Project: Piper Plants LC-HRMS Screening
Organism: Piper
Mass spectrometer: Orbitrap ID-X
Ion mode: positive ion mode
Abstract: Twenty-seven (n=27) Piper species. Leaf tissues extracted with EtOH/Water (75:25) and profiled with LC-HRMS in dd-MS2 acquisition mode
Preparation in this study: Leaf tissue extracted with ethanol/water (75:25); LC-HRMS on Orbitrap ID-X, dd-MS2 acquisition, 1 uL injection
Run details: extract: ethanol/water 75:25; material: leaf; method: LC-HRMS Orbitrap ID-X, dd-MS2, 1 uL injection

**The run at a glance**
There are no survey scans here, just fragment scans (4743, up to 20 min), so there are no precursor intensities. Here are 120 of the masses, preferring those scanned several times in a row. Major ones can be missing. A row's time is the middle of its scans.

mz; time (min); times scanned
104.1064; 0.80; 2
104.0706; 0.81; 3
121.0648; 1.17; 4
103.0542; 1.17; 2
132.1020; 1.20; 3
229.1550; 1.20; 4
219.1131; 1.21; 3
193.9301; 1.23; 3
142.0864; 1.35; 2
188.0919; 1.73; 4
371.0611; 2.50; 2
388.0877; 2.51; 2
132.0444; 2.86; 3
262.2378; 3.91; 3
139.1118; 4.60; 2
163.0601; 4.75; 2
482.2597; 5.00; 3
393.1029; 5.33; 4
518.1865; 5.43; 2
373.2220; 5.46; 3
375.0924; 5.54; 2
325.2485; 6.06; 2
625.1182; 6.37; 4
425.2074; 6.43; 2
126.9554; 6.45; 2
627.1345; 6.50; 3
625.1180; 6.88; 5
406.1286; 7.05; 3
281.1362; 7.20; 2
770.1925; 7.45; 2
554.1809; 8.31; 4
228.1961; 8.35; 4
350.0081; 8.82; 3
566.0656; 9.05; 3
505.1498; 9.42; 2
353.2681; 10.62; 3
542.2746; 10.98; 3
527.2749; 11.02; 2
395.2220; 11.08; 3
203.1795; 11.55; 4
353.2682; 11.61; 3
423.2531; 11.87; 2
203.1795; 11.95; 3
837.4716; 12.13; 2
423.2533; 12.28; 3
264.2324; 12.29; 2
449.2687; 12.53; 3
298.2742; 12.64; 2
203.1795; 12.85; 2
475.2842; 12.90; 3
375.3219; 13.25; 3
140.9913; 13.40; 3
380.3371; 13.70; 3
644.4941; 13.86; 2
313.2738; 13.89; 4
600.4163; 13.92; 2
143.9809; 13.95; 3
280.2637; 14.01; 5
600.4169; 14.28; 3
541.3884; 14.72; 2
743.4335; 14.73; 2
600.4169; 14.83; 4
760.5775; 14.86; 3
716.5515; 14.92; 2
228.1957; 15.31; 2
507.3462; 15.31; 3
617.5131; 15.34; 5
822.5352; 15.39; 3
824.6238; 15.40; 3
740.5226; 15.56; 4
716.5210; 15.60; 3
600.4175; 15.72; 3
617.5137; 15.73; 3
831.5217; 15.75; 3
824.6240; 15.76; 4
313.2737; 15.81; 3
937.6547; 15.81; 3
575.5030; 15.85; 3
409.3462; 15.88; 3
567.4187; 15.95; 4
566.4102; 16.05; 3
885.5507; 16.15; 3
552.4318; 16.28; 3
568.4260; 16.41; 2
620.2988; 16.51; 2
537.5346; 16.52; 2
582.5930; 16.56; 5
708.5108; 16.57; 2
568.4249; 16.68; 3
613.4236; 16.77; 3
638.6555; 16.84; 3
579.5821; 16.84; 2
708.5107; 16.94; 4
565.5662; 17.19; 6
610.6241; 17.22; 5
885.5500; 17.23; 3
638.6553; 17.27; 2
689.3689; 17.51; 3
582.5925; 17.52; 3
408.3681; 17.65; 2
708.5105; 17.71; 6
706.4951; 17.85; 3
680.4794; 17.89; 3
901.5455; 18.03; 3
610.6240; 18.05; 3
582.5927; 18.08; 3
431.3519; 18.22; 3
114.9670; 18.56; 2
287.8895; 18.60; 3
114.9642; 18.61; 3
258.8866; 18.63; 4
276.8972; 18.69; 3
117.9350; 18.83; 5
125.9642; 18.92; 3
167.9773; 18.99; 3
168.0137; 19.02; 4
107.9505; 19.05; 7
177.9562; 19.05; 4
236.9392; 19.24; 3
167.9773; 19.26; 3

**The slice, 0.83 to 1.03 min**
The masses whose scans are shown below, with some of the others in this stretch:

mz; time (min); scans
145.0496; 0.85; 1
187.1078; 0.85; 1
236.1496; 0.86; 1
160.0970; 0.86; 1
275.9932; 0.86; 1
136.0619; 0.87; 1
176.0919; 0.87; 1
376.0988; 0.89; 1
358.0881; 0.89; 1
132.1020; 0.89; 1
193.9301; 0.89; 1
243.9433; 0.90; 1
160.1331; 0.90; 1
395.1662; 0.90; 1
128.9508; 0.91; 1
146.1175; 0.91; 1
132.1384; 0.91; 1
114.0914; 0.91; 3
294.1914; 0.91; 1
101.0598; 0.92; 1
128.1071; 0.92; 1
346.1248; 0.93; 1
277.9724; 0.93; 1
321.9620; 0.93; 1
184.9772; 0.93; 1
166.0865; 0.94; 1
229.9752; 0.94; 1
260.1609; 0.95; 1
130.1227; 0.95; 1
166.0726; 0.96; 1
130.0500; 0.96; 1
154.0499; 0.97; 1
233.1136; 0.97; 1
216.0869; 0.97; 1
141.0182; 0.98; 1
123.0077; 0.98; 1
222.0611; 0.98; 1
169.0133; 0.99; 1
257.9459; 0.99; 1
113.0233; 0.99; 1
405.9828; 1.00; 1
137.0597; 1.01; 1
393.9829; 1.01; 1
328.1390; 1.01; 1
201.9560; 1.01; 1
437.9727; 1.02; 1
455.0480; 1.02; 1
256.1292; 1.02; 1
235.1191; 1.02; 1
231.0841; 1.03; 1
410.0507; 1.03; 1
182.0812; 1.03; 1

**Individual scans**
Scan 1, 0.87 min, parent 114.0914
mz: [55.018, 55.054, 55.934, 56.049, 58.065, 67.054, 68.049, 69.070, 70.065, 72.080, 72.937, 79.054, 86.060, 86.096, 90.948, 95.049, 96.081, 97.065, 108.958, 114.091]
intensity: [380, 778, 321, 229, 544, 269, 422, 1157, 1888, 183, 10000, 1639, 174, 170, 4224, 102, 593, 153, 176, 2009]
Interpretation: Ion C6H12NO+, likely [M+H]+ of C6H11NO; structure open. Some main peaks are unassigned, so the spectrum may be mixed.

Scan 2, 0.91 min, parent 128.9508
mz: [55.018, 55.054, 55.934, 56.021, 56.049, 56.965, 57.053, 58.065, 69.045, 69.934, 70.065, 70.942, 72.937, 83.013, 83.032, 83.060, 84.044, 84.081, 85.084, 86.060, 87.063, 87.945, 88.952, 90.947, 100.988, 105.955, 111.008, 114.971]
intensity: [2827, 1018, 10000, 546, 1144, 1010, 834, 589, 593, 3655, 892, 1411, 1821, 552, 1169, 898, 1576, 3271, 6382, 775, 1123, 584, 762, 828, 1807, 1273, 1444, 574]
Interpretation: Reads as iron adduct ion (FeC2H3NO2+). (p = 0.97)

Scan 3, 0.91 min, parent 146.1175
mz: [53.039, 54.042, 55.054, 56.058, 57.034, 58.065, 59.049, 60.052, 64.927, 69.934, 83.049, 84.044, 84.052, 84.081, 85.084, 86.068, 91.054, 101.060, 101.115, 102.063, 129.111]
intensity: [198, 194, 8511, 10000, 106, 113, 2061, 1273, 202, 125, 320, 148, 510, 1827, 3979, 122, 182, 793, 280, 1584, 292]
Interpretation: Ion formula probably C7H16NO2+. Some main peaks are unassigned, so the spectrum may be mixed.

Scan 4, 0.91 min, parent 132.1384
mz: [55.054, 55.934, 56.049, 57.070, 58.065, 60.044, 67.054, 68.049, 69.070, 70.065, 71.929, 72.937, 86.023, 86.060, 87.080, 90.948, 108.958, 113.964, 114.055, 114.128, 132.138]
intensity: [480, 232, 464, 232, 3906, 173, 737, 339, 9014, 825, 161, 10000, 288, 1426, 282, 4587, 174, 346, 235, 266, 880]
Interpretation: Ion formula probably C7H18NO+. Some main peaks are unassigned, so the spectrum may be mixed.

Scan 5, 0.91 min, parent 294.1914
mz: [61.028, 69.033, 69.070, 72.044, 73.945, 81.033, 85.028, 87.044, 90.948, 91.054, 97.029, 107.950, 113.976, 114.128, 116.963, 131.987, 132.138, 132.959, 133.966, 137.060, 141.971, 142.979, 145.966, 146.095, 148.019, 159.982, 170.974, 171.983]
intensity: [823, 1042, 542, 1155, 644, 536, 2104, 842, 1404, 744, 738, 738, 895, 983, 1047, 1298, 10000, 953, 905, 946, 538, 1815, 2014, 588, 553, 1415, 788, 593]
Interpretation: Ion C13H28NO6+, likely [M+H]+ of C13H27NO6; structure open. (p = 0.78).
Candidates for C13H27NO6 [M+H]+, with the chance of each: 0.21 2-(7-aminoheptoxy)-6-(hydroxymethyl)oxane-3,4,5-triol, NCCCCCCCOC1OC(CO)C(O)C(O)C1O | 0.79 other
Assigned peaks: 137.060 C8H9O2+ | 132.138 C7H18NO+ | 114.128 C7H16N+ | 97.029 C5H5O2+ | 91.054 C7H7+ | 87.044 C4H7O2+ | 85.028 C4H5O2+ | 81.033 C5H5O+ | 72.044 C3H6NO+ | 69.070 C5H9+ | 69.033 C4H5O+ | 61.028 C2H5O2+

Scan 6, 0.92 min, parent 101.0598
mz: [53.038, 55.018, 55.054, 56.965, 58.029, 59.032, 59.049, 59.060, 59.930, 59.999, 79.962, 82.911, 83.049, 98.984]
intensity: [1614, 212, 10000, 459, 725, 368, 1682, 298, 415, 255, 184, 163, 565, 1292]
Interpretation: Ion C5H9O2+, likely [M+H]+ of C5H8O2; structure open. (p = 0.92).
Candidates for C5H8O2 [M+H]+, with the chance of each: 0.23 5-valerolactone, O=C1CCCCO1 | 0.09 pent-2-enoic acid, CCC=CC(=O)O | 0.05 4-ethyloxetan-2-one, CCC1CC(=O)O1 | 0.63 other
Assigned peaks: 83.049 C5H7O+ (loss of H2O) | 59.049 C3H7O+ (loss of C2H2O) | 55.054 C4H7+ (loss of CH2O2) | 53.038 C4H5+ (loss of CH4O2)

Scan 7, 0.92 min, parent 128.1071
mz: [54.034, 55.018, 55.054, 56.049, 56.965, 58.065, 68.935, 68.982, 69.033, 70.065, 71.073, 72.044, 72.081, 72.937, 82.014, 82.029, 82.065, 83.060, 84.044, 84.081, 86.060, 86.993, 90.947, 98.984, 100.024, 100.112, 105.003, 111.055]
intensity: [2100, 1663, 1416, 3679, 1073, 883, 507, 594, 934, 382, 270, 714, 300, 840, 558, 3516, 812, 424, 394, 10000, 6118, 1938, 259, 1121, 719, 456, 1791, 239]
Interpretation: Ion formula C7H14NO+; adduct and structure open. (p = 0.98).
Assigned peaks: 100.112 C6H14N+ (loss of CO) | 86.060 C4H8NO+ (loss of C3H6) | 84.081 C5H10N+ (loss of C2H4O) | 82.065 C5H8N+ (loss of C2H6O) | 72.044 C3H6NO+ (loss of C4H8) | 69.033 C4H5O+ (loss of C3H9N) | 58.065 C3H8N+ (loss of C4H6O) | 56.049 C3H6N+ (loss of C4H8O) | 55.054 C4H7+ (loss of C3H7NO) | 55.018 C3H3O+ (loss of C4H11N) | 54.034 C3H4N+ (loss of C4H10O)

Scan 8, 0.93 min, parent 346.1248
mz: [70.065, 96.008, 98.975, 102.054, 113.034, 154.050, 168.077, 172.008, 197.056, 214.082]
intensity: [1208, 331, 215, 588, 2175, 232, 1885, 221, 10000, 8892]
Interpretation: Tentatively 3-(3-amino-3-carboxypropyl)uridine, NC(CCn1c(=O)ccn(C2OC(CO)C(O)C2O)c1=O)C(=O)O (C13H19N3O8, [M+H]+). (p = 0.68).
Candidates for C13H19N3O8 [M+H]+, with the chance of each: 0.68 3-(3-amino-3-carboxypropyl)uridine, NC(CCn1c(=O)ccn(C2OC(CO)C(O)C2O)c1=O)C(=O)O | 0.32 other
Assigned peaks: 214.082 C8H12N3O4+ | 197.056 C8H9N2O4+ | 168.077 C7H10N3O2+ | 113.034 C4H5N2O2+ | 102.054 C4H8NO2+ | 70.065 C4H8N+

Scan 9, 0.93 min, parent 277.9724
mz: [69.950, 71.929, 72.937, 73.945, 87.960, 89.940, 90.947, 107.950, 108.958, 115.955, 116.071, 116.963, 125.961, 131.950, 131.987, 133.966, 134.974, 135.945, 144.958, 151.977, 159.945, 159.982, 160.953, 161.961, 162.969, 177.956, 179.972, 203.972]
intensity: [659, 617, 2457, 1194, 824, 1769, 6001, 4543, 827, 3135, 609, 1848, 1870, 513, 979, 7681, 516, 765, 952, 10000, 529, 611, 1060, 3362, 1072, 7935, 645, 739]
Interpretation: Reads as inorganic or metal-containing ion. (p = 0.80)

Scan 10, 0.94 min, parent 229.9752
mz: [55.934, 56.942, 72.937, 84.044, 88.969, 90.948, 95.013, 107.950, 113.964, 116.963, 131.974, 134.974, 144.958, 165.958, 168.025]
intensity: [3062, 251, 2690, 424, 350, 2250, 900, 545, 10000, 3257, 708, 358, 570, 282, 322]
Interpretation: Reads as inorganic or metal-containing ion. (p = 0.80)

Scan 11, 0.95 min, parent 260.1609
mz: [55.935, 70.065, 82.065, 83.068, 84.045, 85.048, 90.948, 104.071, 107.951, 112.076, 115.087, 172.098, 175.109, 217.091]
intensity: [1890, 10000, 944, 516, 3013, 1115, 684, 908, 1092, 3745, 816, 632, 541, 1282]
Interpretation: Ion formula probably C11H22N3O4+. (p = 0.60). Likely class: Carboxylic acids and derivatives.
Assigned peaks: 115.087 C5H11N2O+ | 112.076 C6H10NO+ | 104.071 C4H10NO2+ | 84.045 C4H6NO+ | 82.065 C5H8N+ | 70.065 C4H8N+

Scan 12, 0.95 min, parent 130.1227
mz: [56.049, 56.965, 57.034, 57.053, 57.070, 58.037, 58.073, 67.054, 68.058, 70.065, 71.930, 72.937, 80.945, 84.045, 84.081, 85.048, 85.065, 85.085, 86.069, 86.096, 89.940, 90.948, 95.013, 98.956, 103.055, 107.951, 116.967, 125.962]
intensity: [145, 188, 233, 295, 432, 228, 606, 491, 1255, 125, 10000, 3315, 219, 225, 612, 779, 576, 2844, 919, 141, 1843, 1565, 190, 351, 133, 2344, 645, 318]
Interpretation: Ion formula probably C7H16NO+. Some main peaks are unassigned, so the spectrum may be mixed.

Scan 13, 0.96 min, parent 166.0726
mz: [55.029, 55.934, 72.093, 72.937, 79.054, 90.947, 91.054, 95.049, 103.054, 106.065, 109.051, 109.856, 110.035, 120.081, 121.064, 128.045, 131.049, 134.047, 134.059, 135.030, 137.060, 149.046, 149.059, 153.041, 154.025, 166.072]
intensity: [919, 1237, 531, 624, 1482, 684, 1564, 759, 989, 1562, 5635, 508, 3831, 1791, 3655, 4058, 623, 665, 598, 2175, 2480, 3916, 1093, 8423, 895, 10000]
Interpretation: Ion C6H8N5O+, likely [M+H]+ of C6H7N5O; structure open.

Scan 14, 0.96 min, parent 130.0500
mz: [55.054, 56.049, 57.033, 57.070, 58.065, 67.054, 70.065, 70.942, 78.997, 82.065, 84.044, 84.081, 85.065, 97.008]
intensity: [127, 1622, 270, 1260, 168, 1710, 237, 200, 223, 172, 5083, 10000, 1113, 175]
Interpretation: Ion formula C5H8NO3+; adduct and structure open. May be an in-source fragment. Some main peaks are unassigned, so the spectrum may be mixed.

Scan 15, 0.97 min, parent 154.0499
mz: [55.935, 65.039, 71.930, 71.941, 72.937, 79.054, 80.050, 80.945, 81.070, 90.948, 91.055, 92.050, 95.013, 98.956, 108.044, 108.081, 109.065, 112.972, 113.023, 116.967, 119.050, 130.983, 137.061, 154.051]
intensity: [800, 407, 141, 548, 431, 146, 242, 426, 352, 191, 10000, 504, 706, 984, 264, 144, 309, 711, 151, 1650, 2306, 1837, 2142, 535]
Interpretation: Ion formula C7H8NO3+; adduct and structure open.

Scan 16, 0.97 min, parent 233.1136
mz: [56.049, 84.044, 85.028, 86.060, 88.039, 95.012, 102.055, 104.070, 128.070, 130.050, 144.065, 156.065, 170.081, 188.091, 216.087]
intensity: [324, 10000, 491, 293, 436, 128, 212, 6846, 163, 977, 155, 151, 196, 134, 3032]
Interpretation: Tentatively CC(CNC(=O)CCC(N)C(=O)O)C(=O)O (C9H16N2O5, [M+H]+). (p = 0.52). Likely class: Carboxylic acids and derivatives.
Candidates for C9H16N2O5 [M+H]+, with the chance of each: 0.52 CC(CNC(=O)CCC(N)C(=O)O)C(=O)O | 0.14 gamma-Glutamyl-GABA, NC(CCC(=O)NCCCC(=O)O)C(=O)O | 0.34 other
Assigned peaks: 216.087 C9H14NO5+ (loss of NH3) | 130.050 C5H8NO3+ | 104.070 C4H10NO2+ | 88.039 C3H6NO2+ | 85.028 C4H5O2+ | 84.044 C4H6NO+

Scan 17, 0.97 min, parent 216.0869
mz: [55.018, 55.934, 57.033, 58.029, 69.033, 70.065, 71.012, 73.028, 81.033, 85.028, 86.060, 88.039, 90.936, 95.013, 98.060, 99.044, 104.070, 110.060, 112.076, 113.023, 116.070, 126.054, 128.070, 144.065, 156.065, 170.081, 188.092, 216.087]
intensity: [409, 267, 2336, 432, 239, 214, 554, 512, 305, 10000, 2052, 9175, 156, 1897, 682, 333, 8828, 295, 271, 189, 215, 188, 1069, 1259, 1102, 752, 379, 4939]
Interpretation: Elutes with scan 16, and together they fit one molecule, C9H16N2O5, as [M+H]+ there and [M+H-NH3]+ here. That would make the ion C9H14NO5+.
Assigned peaks: 216.087 precursor | 170.081 C8H12NO3+ (loss of CH2O2) | 156.065 C7H10NO3+ (loss of C2H4O2) | 144.065 C6H10NO3+ (loss of C3H4O2) | 128.070 C6H10NO2+ (loss of C3H4O3) | 104.070 C4H10NO2+ | 98.060 C5H8NO+ | 95.013 C5H3O2+ | 88.039 C3H6NO2+ | 86.060 C4H8NO+ | 85.028 C4H5O2+ | 73.028 C3H5O2+ | 71.012 C3H3O2+ | 58.029 C2H4NO+ | 57.033 C3H5O+ | 55.018 C3H3O+

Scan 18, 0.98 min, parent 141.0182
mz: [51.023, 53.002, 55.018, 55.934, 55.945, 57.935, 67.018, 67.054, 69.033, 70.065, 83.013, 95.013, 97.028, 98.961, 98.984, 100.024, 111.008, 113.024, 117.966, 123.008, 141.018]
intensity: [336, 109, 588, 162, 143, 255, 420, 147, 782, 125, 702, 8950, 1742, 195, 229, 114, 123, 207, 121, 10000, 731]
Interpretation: Ion formula C6H5O4+; adduct and structure open. (p = 1.00).
Assigned peaks: 141.018 precursor | 97.028 C5H5O2+ (loss of CO2) | 95.013 C5H3O2+ (loss of CH2O2) | 83.013 C4H3O2+ (loss of C2H2O2) | 69.033 C4H5O+ (loss of C2O3) | 67.018 C4H3O+ (loss of C2H2O3) | 55.018 C3H3O+ (loss of C3H2O3)

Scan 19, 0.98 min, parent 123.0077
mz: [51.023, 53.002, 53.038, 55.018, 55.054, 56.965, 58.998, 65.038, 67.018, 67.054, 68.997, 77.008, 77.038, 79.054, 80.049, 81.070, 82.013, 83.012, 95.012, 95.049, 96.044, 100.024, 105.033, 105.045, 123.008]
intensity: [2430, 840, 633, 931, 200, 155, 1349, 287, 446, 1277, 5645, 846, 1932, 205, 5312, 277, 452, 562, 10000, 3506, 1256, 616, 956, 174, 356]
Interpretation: Ion C6H3O3+, likely [M+H]+ of C6H2O3; structure open. (p = 0.76).
Assigned peaks: 123.008 precursor | 95.012 C5H3O2+ (loss of CO) | 68.997 C3HO2+ (loss of C3H2O) | 67.018 C4H3O+ (loss of C2O2) | 53.002 C3HO+ (loss of C3H2O2) | 51.023 C4H3+ (loss of C2O3)

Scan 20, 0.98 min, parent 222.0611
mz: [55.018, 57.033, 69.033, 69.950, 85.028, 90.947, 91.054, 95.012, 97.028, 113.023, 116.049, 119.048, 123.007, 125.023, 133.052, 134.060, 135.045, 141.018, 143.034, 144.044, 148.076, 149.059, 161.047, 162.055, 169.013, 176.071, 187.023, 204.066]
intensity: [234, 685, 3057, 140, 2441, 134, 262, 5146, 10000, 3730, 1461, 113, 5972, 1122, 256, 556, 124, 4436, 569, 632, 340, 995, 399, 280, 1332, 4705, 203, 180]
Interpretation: Ion C7H12NO7+, likely [M+NH4]+ of C7H8O7; structure open. (p = 0.98).
Assigned peaks: 169.013 C7H5O5+ (loss of 2 H2O + NH3) | 143.034 C6H7O4+ (loss of CH5NO3) | 141.018 C6H5O4+ | 125.023 C6H5O3+ | 113.023 C5H5O3+ | 97.028 C5H5O2+ | 95.012 C5H3O2+ | 85.028 C4H5O2+ | 69.033 C4H5O+ | 57.033 C3H5O+

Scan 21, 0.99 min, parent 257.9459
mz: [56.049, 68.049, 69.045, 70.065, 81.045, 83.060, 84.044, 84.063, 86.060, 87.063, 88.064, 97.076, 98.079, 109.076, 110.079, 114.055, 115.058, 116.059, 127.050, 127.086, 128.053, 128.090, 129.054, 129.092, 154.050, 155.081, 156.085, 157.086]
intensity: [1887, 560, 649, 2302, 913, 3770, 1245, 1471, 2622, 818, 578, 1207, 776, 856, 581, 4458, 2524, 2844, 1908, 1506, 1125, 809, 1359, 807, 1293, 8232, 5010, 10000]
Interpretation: Reads as inorganic or metal-containing ion. This scan alone may not settle the call. (p = 0.78)

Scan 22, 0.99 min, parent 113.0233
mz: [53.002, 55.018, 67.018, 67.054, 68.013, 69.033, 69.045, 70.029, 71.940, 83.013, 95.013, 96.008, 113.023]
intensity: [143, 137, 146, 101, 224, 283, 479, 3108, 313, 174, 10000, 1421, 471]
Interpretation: [M+H]+ of C5H4O3; a weak lead is 2-Furoic acid, O=C(O)c1ccco1 or something close to it. (p = 0.51). Likely class: Furans.
Candidates for C5H4O3 [M+H]+, with the chance of each: 0.40 2-Furoic acid, O=C(O)c1ccco1 | 0.03 3-Furoic acid, O=C(O)c1ccoc1 | 0.57 other
Assigned peaks: 113.023 precursor | 95.013 C5H3O2+ (loss of H2O)

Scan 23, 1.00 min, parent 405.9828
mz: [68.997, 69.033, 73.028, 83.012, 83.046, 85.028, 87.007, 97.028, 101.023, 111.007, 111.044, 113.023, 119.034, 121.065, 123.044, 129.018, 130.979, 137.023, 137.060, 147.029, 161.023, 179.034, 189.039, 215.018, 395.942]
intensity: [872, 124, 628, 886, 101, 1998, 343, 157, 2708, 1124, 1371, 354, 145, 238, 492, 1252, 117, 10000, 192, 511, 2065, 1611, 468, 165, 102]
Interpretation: Low-mass fragments fit 147.029 C5H7O5+, 129.018 C5H5O4+, 111.044 C6H7O2+, 111.007 C5H3O3+, 101.023 C4H5O3+, 85.028 C4H5O2+, 83.012 C4H3O2+, 73.028 C3H5O2+.

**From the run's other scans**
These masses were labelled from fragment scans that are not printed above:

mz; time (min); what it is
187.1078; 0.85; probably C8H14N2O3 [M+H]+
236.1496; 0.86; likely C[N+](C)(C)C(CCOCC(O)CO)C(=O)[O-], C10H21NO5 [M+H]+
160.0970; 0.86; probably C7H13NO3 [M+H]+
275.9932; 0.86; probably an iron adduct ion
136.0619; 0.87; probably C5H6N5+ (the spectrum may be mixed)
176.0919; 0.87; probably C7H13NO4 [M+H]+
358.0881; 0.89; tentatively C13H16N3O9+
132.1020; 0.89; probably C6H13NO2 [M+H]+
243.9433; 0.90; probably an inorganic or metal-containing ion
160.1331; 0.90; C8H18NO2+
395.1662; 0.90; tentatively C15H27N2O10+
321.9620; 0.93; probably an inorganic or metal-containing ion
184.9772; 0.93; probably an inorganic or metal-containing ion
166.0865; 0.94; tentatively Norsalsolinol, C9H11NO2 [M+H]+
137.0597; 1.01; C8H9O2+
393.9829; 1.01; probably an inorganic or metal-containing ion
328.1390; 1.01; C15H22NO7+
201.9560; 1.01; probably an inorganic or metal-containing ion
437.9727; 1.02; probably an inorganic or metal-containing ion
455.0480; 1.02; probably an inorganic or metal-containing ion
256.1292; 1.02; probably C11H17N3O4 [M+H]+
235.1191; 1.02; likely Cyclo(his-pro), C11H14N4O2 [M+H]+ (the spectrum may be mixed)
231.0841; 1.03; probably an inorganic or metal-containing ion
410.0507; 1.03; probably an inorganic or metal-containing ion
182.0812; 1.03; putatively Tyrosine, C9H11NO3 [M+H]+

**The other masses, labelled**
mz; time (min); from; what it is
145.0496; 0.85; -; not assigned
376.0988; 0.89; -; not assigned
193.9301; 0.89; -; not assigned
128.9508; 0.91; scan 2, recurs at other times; probably an iron adduct ion (perhaps background, or a peak's tail)
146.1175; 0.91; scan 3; tentatively C7H16NO2+ (the spectrum may be mixed)
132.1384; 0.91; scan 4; tentatively C7H18NO+ (the spectrum may be mixed)
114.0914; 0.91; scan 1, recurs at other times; probably C6H11NO [M+H]+ (the spectrum may be mixed) (perhaps background, or a peak's tail)
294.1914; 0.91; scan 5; probably C13H27NO6 [M+H]+
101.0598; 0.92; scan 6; probably C5H8O2 [M+H]+
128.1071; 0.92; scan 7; C7H14NO+
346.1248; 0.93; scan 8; tentatively 3-(3-amino-3-carboxypropyl)uridine, C13H19N3O8 [M+H]+
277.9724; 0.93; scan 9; probably an inorganic or metal-containing ion
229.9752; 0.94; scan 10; probably an inorganic or metal-containing ion
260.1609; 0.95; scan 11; tentatively C11H22N3O4+
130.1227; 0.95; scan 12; tentatively C7H16NO+ (the spectrum may be mixed)
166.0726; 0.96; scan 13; probably C6H7N5O [M+H]+
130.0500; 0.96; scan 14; probably C5H8NO3+ (the spectrum may be mixed)
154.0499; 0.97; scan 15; probably C7H8NO3+
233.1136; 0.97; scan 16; tentatively CC(CNC(=O)CCC(N)C(=O)O)C(=O)O, C9H16N2O5 [M+H]+
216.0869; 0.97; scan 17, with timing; probably [M+H-NH3]+ of the molecule that gives 233.1136 (tentatively CC(CNC(=O)CCC(N)C(=O)O)C(=O)O)
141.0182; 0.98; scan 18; C6H5O4+
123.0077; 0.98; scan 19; probably C6H2O3 [M+H]+
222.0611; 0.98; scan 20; probably C7H8O7 [M+NH4]+
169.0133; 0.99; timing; probably [M+H-2H2O]+ of the molecule that gives 222.0611 (C7H8O7)
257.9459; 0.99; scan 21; probably an inorganic or metal-containing ion
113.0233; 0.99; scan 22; tentatively 2-Furoic acid or an isomer, C5H4O3 [M+H]+
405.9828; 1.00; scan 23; not assigned

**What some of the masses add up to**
- At 0.97 min, 2 masses probably come from one molecule, tentatively CC(CNC(=O)CCC(N)C(=O)O)C(=O)O (C9H16N2O5): 233.1136 [M+H]+ and 216.0869 [M+H-NH3]+.
- At 0.98 min, 2 masses probably come from one molecule, C7H8O7: 222.0611 [M+NH4]+ and 169.0133 [M+H-2H2O]+.